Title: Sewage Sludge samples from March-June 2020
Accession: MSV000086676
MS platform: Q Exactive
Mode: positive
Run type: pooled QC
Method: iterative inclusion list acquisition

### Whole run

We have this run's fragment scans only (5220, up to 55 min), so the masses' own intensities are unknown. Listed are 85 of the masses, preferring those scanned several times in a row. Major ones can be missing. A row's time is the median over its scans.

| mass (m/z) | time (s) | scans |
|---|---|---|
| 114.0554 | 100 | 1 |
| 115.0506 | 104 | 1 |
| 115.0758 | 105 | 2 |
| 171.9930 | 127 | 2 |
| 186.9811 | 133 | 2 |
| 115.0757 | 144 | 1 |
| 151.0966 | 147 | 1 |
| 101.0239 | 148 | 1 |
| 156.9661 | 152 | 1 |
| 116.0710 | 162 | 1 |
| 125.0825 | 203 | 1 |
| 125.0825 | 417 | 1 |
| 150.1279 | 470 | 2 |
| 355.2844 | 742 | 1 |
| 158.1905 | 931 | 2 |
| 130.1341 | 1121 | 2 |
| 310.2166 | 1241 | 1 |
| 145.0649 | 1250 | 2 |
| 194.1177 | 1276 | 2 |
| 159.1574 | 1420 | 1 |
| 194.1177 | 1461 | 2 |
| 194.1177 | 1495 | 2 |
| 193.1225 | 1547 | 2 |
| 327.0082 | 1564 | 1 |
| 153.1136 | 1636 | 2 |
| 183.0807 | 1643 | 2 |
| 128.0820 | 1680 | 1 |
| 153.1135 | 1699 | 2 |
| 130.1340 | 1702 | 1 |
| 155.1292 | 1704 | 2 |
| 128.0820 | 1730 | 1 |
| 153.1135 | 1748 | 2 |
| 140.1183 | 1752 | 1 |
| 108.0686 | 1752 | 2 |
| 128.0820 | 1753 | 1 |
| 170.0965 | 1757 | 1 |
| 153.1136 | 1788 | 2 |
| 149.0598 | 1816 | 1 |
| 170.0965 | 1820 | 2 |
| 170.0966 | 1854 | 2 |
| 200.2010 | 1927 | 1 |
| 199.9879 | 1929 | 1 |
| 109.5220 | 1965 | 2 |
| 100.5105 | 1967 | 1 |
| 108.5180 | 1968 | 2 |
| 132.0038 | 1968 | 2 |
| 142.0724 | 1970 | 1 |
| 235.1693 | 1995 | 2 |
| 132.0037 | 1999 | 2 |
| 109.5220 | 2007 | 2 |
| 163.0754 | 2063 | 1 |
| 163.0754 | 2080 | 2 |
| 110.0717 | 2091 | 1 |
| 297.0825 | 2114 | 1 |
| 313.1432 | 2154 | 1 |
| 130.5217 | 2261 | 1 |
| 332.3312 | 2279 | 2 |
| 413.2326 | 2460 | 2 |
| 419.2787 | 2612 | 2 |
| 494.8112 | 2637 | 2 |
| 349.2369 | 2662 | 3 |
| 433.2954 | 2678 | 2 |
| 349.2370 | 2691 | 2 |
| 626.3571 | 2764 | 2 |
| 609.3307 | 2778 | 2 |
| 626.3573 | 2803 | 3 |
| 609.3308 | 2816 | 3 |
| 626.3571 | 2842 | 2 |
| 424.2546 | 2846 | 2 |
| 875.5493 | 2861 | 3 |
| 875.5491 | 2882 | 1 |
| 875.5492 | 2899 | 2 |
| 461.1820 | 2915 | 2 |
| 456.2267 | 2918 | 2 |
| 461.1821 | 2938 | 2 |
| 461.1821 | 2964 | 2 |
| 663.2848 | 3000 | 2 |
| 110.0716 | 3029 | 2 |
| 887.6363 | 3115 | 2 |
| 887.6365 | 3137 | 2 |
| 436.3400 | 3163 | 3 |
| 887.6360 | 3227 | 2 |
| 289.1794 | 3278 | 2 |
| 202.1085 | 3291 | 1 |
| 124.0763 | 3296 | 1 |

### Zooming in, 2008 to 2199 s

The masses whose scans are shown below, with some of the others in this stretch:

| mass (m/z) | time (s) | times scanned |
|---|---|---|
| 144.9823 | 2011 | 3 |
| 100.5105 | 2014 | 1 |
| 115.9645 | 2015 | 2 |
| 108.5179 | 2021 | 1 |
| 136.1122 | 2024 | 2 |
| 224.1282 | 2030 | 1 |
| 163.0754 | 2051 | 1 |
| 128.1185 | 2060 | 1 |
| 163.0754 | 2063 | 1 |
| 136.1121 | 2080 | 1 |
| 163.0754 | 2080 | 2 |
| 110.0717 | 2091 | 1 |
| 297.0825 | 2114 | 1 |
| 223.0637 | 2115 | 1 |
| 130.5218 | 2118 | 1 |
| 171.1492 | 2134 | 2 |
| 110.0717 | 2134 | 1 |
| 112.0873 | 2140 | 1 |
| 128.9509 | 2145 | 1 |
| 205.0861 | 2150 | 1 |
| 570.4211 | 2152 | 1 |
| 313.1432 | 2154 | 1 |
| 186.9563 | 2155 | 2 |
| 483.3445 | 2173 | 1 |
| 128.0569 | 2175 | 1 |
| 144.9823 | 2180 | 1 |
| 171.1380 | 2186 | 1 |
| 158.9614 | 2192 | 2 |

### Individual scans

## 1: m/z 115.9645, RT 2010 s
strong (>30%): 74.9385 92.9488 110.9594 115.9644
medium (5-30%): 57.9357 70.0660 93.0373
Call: Reads as inorganic or metal-containing ion. Confidence 0.80.

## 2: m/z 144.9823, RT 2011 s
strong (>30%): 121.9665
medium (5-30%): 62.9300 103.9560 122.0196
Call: Reads as inorganic or metal-containing ion. Confidence 0.80.

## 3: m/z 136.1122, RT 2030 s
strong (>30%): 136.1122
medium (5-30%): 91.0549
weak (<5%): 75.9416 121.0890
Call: Composition C9H14N+; not identified further. Confidence 1.00.
Peak formulas, by exact mass:
m/z 91.0549 C7H7+ (loss of C2H7N)
m/z 121.0890 C8H11N+•
m/z 136.1122 C9H14N+ (precursor)

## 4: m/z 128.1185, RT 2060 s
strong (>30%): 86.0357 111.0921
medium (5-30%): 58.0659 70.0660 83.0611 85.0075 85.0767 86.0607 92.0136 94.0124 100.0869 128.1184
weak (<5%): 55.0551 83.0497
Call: Composition C6H14N3+; not identified further. Confidence 0.99.
Structure candidates for C6H13N3 [M+H]+, most likely first:
3-(3-aminopropylamino)propanenitrile, N#CCCNCCCN 0.12
(2-methyl-1,4,5,6-tetrahydropyrimidin-6-yl)methanamine, CC1=NCCC(CN)N1 0.04
other 0.84
Peak formulas, by exact mass:
m/z 55.0551 C4H7+ (loss of C2H7N3)
m/z 58.0659 C3H8N+ (loss of C3H6N2)
m/z 70.0660 C4H8N+ (loss of C2H6N2)
m/z 83.0611 C4H7N2+ (loss of C2H7N)
m/z 85.0767 C4H9N2+ (loss of C2H5N)
m/z 100.0869 C4H10N3+ (loss of C2H4)
m/z 111.0921 C6H11N2+ (loss of NH3)
m/z 128.1184 C6H14N3+ (precursor)

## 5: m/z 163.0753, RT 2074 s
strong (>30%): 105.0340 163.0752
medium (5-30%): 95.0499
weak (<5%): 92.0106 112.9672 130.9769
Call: Likely formula C10H10O2 ([M+H]+, ion C10H11O2+). Confidence 0.98.
Structure candidates for C10H10O2 [M+H]+, most likely first:
Benzoylacetone, CC(=O)CC(=O)c1ccccc1 0.43
Allyl benzoate, C=CCOC(=O)c1ccccc1 0.16
1-(7-methoxycyclohepta-1,3,4,6-tetraen-1-yl)ethanone, COC1=CC=C=CC=C1C(C)=O 0.11
other 0.30
Peak formulas, by exact mass:
m/z 95.0499 C6H7O+ (loss of C4H4O)
m/z 105.0340 C7H5O+ (loss of C3H6O)
m/z 163.0752 C10H11O2+ (precursor)

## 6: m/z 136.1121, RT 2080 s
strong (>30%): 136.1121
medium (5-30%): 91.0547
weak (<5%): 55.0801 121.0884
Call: Composition C9H14N+; not identified further. Confidence 1.00.
Peak formulas, by exact mass:
m/z 91.0547 C7H7+ (loss of C2H7N)
m/z 121.0884 C8H11N+•
m/z 136.1121 C9H14N+ (precursor)

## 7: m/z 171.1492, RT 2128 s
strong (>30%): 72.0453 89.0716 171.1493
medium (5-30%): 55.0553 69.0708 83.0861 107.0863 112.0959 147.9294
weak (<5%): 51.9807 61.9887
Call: Likely formula C9H18N2O ([M+H]+, ion C9H19N2O+). Confidence 0.90.
Structure candidates for C9H18N2O [M+H]+, most likely first:
3-Cyclohexyl-1,1-dimethylurea, CN(C)C(=O)NC1CCCCC1 0.49
other 0.51
Peak formulas, by exact mass:
m/z 55.0553 C4H7+ (loss of C5H12N2O)
m/z 69.0708 C5H9+ (loss of C4H10N2O)
m/z 72.0453 C3H6NO+ (loss of C6H13N)
m/z 83.0861 C6H11+ (loss of C3H8N2O)
m/z 89.0716 C3H9N2O+ (loss of C6H10)
m/z 107.0863 C8H11+
m/z 171.1493 C9H19N2O+ (precursor)

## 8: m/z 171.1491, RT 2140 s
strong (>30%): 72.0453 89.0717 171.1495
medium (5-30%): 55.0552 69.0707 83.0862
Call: Likely formula C9H18N2O ([M+H]+, ion C9H19N2O+). Confidence 0.96.
Structure candidates for C9H18N2O [M+H]+, most likely first:
3-Cyclohexyl-1,1-dimethylurea, CN(C)C(=O)NC1CCCCC1 0.42
other 0.58
Peak formulas, by exact mass:
m/z 55.0552 C4H7+ (loss of C5H12N2O)
m/z 69.0707 C5H9+ (loss of C4H10N2O)
m/z 72.0453 C3H6NO+ (loss of C6H13N)
m/z 83.0862 C6H11+ (loss of C3H8N2O)
m/z 89.0717 C3H9N2O+ (loss of C6H10)
m/z 171.1495 C9H19N2O+ (precursor)

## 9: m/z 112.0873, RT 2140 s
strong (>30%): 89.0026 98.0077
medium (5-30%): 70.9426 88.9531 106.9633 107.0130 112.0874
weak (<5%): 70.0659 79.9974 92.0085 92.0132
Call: Likely formula C5H9N3 ([M+H]+, ion C5H10N3+). Some main peaks are unassigned, so the spectrum may be mixed.

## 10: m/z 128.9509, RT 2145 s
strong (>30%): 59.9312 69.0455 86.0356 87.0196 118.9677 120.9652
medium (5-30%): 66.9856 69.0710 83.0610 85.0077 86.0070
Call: Unassigned.

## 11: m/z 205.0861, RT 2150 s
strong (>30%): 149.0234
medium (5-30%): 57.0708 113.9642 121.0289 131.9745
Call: [M+H-H2O]+ of C12H14O4, probably Monobutyl phthalate, CCCCOC(=O)c1ccccc1C(=O)O. Confidence 0.72. Likely class: Benzene and substituted derivatives.
Structure candidates for C12H14O4 [M+H-H2O]+, most likely first:
Monobutyl phthalate, CCCCOC(=O)c1ccccc1C(=O)O 0.72
other 0.28
Peak formulas, by exact mass:
m/z 57.0708 C4H9+ (piece *CCCC)
m/z 121.0289 C7H5O2+ (piece *c1ccccc1C(=O)O)
m/z 149.0234 C8H5O3+ (piece *C(=O)c1ccccc1C(=O)O)

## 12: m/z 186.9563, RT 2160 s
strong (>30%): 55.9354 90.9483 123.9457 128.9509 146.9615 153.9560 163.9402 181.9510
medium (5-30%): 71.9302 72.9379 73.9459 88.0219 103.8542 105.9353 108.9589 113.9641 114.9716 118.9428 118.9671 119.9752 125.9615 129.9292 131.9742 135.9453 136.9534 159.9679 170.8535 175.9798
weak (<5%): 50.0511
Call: Reads as inorganic or metal-containing ion. Confidence 0.80.

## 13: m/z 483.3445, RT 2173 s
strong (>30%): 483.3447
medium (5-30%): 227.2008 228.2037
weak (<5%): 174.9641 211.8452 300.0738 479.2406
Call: Composition C29H48NaO4+; not identified further. Another ion of the same compound would help confirm this.

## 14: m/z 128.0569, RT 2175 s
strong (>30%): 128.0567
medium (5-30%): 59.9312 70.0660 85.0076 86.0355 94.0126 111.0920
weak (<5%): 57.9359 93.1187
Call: Best ion formula, uncertain: C3H6N5O+.

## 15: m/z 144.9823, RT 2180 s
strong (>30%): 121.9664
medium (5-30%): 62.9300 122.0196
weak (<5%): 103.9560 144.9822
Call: Reads as inorganic or metal-containing ion. Confidence 0.80.

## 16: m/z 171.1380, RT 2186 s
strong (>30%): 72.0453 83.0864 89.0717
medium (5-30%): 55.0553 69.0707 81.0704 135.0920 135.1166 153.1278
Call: Likely formula C10H18O2 ([M+H]+, ion C10H19O2+).

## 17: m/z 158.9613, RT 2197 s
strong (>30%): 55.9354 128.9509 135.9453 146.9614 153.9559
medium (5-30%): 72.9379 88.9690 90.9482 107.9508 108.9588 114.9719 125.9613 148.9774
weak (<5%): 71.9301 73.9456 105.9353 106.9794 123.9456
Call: Reads as salt cluster ion. Confidence 0.80.

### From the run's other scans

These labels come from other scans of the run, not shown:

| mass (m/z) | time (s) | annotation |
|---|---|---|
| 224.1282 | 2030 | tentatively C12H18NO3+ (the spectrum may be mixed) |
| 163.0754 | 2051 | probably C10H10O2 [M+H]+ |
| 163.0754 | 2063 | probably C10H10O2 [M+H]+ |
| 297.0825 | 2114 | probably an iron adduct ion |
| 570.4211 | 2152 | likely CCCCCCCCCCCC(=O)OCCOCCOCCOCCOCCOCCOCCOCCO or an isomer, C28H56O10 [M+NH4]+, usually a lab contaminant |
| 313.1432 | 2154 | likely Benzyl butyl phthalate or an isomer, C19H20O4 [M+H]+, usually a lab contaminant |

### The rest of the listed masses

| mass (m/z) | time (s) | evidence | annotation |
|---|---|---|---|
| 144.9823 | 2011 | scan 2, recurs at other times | probably an inorganic or metal-containing ion (perhaps background, or a peak's tail) |
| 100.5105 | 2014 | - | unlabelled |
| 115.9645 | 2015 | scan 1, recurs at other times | probably an inorganic or metal-containing ion (perhaps background, or a peak's tail) |
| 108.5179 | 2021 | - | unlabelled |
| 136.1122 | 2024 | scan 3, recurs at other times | C9H14N+ (perhaps background, or a peak's tail) |
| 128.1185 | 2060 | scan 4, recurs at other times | C6H14N3+ (perhaps background, or a peak's tail) |
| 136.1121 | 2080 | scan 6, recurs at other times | C9H14N+ (perhaps background, or a peak's tail) |
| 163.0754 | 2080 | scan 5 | probably C10H10O2 [M+H]+ |
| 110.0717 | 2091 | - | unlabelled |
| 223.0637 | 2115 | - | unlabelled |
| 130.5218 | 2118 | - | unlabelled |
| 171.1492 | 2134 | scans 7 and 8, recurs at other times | probably C9H18N2O [M+H]+ (perhaps background, or a peak's tail) |
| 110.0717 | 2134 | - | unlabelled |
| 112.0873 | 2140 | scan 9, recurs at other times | probably C5H9N3 [M+H]+ (the spectrum may be mixed) (perhaps background, or a peak's tail) |
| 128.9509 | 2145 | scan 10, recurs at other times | unlabelled (perhaps background, or a peak's tail) |
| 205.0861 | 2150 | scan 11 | likely Monobutyl phthalate, C12H14O4 [M+H-H2O]+, usually a lab contaminant |
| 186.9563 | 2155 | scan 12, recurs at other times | probably an inorganic or metal-containing ion (perhaps background, or a peak's tail) |
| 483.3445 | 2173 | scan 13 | probably C29H48NaO4+ |
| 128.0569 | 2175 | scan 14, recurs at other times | tentatively C3H6N5O+ (perhaps background, or a peak's tail) |
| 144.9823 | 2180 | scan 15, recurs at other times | probably an inorganic or metal-containing ion (perhaps background, or a peak's tail) |
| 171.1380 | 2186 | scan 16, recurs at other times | probably C10H18O2 [M+H]+ (perhaps background, or a peak's tail) |
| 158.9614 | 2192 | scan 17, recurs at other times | probably a salt cluster ion (perhaps background, or a peak's tail) |